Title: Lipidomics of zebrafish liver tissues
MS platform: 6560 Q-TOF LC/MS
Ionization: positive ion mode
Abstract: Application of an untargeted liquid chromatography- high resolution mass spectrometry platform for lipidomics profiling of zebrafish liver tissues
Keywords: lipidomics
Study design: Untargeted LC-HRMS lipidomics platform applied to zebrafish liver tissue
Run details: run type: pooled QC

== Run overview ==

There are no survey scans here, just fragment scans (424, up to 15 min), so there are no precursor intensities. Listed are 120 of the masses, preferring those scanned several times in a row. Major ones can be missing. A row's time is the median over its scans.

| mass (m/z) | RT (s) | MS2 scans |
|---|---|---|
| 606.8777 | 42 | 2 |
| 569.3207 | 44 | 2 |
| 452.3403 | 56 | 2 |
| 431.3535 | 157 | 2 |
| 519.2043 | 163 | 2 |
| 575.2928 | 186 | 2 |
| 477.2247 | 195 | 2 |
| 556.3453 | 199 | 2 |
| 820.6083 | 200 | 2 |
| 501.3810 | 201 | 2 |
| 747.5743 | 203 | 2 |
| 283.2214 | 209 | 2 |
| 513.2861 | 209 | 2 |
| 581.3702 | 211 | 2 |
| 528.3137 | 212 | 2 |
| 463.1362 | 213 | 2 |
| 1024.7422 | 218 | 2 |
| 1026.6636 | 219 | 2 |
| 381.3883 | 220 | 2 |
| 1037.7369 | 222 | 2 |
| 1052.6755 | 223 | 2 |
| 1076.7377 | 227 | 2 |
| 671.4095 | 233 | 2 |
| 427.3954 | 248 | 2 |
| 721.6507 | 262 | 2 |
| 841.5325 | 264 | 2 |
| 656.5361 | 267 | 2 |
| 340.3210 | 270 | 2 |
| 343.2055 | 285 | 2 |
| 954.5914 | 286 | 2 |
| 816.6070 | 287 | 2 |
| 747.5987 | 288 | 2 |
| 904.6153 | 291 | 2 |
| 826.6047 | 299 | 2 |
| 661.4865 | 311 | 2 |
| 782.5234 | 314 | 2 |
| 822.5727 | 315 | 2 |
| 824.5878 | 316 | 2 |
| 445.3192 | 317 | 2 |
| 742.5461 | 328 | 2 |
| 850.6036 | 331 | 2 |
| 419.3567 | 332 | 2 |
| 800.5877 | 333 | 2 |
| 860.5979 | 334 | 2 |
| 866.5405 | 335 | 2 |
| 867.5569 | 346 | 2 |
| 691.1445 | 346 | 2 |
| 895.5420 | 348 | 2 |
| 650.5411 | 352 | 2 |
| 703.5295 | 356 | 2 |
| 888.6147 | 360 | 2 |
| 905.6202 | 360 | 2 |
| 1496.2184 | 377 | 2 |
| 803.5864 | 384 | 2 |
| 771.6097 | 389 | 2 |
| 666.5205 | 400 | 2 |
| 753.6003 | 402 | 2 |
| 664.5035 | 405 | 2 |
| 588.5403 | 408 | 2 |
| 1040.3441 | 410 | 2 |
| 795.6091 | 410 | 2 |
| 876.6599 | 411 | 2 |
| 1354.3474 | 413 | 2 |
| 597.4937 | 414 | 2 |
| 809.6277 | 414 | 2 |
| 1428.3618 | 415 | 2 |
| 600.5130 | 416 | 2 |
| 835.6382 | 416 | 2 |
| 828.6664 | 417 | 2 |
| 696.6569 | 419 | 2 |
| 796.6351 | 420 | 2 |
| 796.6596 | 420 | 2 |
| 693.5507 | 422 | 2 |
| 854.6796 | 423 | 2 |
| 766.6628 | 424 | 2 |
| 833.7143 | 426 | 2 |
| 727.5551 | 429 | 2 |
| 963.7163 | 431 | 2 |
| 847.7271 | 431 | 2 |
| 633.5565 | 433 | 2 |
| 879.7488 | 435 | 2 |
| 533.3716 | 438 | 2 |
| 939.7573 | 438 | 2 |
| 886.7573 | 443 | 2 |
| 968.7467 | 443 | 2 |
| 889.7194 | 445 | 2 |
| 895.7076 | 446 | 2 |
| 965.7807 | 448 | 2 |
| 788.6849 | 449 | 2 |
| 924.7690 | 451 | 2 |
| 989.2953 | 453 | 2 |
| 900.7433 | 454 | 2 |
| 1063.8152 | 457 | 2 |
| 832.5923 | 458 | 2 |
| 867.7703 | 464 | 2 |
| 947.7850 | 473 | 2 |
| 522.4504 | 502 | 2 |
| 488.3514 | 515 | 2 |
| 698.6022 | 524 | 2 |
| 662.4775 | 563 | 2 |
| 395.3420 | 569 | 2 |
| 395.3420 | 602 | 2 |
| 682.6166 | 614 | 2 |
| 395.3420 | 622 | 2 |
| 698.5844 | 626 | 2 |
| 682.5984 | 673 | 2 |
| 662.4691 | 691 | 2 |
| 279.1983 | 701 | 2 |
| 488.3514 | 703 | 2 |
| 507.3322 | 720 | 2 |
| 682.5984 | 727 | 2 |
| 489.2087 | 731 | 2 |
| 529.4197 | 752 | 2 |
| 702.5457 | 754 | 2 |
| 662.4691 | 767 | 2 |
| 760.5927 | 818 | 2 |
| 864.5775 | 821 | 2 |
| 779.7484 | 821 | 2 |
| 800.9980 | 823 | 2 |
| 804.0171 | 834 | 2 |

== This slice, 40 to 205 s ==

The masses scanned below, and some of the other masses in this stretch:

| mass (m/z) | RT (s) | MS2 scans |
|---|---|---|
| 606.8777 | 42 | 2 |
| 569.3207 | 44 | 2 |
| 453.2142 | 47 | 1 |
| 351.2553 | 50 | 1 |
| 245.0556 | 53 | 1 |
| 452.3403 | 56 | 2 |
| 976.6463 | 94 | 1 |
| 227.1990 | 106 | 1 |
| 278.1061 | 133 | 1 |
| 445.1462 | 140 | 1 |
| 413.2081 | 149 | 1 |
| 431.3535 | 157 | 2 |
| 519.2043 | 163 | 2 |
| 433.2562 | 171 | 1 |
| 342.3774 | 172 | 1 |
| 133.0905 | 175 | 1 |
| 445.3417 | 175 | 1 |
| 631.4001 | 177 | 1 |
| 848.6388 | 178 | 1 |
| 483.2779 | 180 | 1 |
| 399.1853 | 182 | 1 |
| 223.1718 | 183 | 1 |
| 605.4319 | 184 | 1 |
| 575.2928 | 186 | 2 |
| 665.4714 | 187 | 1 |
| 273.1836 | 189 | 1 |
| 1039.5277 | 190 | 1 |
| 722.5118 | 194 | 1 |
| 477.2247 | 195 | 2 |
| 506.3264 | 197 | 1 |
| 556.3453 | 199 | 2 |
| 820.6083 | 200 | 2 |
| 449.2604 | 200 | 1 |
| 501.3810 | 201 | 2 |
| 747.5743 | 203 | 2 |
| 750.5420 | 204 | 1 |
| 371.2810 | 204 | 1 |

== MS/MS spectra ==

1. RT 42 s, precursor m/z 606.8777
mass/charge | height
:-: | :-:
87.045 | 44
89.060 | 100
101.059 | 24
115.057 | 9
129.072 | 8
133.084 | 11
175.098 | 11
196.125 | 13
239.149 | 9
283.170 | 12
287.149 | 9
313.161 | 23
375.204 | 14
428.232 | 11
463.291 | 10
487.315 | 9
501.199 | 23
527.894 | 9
Small ions: 89.060 C4H9O2+, 87.045 C4H7O2+. Possible markers: 89.060 (polyethylene glycol unit).

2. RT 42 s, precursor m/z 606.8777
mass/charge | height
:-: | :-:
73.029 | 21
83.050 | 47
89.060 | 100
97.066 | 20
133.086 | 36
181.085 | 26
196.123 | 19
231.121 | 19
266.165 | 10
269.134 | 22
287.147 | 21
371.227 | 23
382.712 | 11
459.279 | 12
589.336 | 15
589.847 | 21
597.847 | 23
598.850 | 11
Losses from the precursor: NH3 to 589.847. Small ions: 133.086 C6H13O3+, 89.060 C4H9O2+, 73.029 C3H5O2+. Possible markers: 133.086 (polyethylene glycol unit), 89.060 (polyethylene glycol unit).

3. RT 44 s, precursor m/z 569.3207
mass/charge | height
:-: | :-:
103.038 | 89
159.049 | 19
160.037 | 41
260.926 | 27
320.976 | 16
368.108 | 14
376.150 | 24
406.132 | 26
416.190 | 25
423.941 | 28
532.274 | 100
Ion formula probably C24H50NaO13+. This ion alone may not settle the call.

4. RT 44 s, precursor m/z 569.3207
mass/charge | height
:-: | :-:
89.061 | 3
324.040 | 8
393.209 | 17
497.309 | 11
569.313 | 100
[M+Na]+ of C24H50O13; best candidate, uncertain: dodecaethylene glycol, OCCOCCOCCOCCOCCOCCOCCOCCOCCOCCOCCOCCO. This ion alone may not settle the call.
Peak assignments: 569.313 C24H50NaO13+ (precursor) | 393.209 C16H34NaO9+ loss of C8H16O4 | 89.061 C4H9O2+

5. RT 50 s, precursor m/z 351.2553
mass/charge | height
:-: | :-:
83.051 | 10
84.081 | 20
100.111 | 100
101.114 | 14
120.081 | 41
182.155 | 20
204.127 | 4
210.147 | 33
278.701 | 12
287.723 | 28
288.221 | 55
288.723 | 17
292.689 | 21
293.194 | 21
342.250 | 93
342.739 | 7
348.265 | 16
Small ions: 120.081 C8H10N+, 100.111 C6H14N+, 84.081 C5H10N+. Possible markers: 120.081 (phenylalanine immonium), 84.081 (lysine or pipecolate immonium).

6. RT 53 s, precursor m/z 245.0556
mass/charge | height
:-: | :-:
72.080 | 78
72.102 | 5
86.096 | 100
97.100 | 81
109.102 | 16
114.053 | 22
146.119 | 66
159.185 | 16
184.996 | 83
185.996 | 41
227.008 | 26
Small ions: 97.100 C7H13+.

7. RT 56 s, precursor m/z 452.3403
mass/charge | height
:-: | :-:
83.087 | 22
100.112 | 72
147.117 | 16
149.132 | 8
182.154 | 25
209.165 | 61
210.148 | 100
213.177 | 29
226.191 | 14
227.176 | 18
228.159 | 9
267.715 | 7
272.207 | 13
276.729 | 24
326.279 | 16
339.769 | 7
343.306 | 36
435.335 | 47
Ion formula probably C26H46NO5+.
Peak assignments: 435.335 C26H45NO4+• | 228.159 C12H22NO3+ | 210.148 C12H20NO2+ | 182.154 C11H20NO+ | 149.132 C11H17+ | 147.117 C11H15+ | 100.112 C6H14N+ | 83.087 C6H11+

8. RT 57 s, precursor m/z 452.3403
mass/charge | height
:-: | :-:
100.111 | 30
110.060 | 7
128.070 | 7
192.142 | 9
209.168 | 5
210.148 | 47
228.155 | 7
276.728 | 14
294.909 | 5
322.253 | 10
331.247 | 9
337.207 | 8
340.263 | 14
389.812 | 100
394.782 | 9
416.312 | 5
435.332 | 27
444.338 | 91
Small ions: 110.060 C6H8NO+, 100.111 C6H14N+.

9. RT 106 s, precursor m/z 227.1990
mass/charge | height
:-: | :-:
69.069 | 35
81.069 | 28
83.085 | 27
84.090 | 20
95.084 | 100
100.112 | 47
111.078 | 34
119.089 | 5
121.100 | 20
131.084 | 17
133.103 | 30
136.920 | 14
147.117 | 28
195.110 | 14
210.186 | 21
Small ions: 83.085 C6H11+, 69.069 C5H9+.

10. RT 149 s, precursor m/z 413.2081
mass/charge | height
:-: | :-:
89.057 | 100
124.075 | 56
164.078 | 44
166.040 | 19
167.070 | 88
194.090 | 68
No annotation.

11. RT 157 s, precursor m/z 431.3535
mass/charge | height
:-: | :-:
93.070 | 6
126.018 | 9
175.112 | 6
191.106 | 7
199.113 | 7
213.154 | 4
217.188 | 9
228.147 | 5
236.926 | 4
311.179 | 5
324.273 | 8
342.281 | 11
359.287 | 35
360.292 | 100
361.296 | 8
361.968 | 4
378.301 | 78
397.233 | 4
Small ions: 126.018 C5H4NO3+, 93.070 C7H9+.

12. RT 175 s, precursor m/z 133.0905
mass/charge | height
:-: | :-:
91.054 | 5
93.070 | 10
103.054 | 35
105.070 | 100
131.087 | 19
Small ions: 105.070 C8H9+, 103.054 C8H7+, 93.070 C7H9+, 91.054 C7H7+.

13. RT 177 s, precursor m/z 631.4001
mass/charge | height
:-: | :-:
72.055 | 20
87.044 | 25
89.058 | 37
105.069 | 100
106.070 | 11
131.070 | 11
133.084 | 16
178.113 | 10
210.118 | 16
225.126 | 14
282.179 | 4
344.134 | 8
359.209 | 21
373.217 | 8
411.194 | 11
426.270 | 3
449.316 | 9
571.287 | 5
Small ions: 105.069 C8H9+, 87.044 C4H7O2+, 72.055 C2H6N3+.

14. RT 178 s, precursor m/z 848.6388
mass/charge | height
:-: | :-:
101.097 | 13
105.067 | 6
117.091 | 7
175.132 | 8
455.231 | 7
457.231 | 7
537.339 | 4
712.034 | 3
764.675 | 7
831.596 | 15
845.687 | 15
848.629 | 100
Ion formula probably C42H90NO15+. A better scan would help confirm this.

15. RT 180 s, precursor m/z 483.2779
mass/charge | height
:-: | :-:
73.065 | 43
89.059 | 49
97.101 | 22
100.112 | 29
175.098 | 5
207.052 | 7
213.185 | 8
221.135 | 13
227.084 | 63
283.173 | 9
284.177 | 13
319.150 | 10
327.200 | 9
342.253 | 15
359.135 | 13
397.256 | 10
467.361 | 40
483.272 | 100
Losses from the precursor: C2H8NO4P to 342.253. Small ions: 100.112 C6H14N+, 97.101 C7H13+, 73.065 C4H9O+.

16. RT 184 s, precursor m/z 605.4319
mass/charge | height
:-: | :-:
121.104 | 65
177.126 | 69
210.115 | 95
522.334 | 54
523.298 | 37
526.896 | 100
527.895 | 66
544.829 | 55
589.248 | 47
Ion formula probably C30H62NaO10+. This ion alone may not settle the call.

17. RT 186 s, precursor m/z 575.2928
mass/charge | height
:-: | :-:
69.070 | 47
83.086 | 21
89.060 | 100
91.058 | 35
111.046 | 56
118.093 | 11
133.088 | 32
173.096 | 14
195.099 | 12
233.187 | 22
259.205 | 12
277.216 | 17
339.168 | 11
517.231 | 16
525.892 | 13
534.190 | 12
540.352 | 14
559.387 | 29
Small ions: 89.060 C4H9O2+, 83.086 C6H11+, 69.070 C5H9+. Possible markers: 89.060 (polyethylene glycol unit).

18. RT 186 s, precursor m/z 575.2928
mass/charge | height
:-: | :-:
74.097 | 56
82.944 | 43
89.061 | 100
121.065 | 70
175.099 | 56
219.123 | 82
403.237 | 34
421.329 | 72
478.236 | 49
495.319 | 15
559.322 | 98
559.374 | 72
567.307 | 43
Losses from the precursor: HPO3 to 495.319. Small ions: 121.065 C8H9O+, 74.097 C4H12N+.

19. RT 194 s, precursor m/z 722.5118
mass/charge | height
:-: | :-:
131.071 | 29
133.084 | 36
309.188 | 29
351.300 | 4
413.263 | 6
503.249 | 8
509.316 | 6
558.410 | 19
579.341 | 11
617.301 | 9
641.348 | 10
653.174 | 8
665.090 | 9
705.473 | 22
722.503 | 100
Ion formula probably C37H72NO12+. A better scan would help confirm this.

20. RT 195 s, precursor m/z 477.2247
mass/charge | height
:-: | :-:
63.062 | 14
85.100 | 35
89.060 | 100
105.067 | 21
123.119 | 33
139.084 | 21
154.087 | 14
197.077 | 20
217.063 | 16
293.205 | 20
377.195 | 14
Small ions: 154.087 C8H12NO2+, 89.060 C4H9O2+, 85.100 C6H13+. Possible markers: 89.060 (polyethylene glycol unit).

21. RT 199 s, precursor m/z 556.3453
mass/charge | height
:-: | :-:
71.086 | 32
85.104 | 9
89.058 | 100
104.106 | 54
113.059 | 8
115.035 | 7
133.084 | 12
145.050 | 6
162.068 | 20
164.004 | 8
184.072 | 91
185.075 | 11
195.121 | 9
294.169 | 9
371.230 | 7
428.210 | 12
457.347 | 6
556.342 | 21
Lipid: LPC 21:5 (C29H50NO7P, [M+H]+).
Peak assignments: 556.342 C29H51NO7P+ (precursor) | 294.169 C16H24NO4+ | 184.072 C5H15NO4P+ | 145.050 C6H9O4+ | 113.059 C6H9O2+ | 104.106 C5H14NO+ | 71.086 C5H11+

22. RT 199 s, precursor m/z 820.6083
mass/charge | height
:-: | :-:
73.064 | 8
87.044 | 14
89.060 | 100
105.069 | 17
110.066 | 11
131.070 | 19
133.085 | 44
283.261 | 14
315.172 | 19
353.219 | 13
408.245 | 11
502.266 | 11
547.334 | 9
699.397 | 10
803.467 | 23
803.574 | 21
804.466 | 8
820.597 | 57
Ion formula probably C40H86NO15+. A better scan would help confirm this.
Candidates for C40H82O15 [M+NH4]+, with the chance of each: CCCCCCCCCCCCOCCOCCOCCOCCOCCOCCOCCOCCOCCOCCOCCOCCOCCOCCO 18% | something else 82%
Peak assignments: 820.597 C40H86NO15+ (precursor) | 803.574 C40H83O15+ loss of NH3 | 547.334 C24H51O13+ | 353.219 C19H31NO5+• | 315.172 C23H23O+ | 133.085 C6H13O3+ | 131.070 C6H11O3+ | 105.069 C8H9+ | 89.060 C4H9O2+ | 87.044 C4H7O2+ | 73.064 C4H9O+

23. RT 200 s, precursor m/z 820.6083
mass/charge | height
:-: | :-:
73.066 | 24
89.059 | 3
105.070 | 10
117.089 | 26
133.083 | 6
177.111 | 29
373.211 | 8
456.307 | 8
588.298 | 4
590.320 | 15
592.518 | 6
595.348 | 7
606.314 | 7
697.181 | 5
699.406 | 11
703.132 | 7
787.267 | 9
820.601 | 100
Ion formula probably C40H86NO15+. A better scan would help confirm this.

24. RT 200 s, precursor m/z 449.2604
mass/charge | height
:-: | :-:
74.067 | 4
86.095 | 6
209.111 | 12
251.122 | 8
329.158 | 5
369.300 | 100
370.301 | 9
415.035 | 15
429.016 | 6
Losses from the precursor: SO3 to 369.300. Small ions: 86.095 C5H12N+.

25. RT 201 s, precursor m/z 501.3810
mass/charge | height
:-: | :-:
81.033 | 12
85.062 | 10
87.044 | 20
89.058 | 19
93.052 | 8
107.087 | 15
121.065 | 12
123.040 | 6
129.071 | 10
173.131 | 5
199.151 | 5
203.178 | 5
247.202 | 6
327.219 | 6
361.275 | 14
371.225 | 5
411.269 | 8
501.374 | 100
Ion formula probably C26H54NaO7+. This ion alone may not settle the call.

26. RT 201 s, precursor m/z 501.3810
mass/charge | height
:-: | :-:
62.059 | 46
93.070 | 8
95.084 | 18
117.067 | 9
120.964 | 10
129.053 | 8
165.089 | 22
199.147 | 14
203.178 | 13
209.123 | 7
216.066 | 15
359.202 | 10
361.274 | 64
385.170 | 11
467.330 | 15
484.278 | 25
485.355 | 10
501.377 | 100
Ion formula probably C26H54NaO7+. This ion alone may not settle the call.

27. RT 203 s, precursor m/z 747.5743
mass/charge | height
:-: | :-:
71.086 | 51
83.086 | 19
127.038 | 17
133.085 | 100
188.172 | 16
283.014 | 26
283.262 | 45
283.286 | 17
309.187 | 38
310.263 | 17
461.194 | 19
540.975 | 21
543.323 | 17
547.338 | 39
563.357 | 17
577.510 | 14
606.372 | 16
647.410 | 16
Small ions: 83.086 C6H11+, 71.086 C5H11+.

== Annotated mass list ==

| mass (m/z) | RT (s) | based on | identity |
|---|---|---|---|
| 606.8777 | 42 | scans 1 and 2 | unknown |
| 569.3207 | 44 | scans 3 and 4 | tentatively dodecaethylene glycol, C24H50O13 [M+Na]+, usually a lab contaminant |
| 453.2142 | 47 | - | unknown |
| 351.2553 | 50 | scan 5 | unknown |
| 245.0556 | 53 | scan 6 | unknown |
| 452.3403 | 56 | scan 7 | tentatively C26H46NO5+ |
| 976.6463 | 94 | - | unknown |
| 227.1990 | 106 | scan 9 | unknown |
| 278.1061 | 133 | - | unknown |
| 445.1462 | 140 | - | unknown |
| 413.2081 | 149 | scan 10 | unknown |
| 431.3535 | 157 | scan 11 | unknown |
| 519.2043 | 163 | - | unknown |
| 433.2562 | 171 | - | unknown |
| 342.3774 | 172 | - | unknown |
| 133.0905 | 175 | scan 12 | unknown |
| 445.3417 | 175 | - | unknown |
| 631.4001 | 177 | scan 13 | unknown |
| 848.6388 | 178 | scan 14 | tentatively C42H90NO15+ |
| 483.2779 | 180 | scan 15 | unknown |
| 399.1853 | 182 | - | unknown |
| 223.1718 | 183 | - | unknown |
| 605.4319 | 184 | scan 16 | tentatively C30H62NaO10+ |
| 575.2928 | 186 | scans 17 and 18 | unknown |
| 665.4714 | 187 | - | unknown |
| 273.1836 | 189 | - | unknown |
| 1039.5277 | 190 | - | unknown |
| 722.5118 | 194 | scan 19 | tentatively C37H72NO12+ |
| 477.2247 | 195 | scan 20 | unknown |
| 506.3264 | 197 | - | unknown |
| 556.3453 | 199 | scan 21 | LPC 21:5, C29H50NO7P [M+H]+ |
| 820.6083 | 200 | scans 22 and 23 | tentatively C40H86NO15+ |
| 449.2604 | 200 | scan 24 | unknown |
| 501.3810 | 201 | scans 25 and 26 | tentatively C26H54NaO7+ |
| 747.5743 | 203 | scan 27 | unknown |
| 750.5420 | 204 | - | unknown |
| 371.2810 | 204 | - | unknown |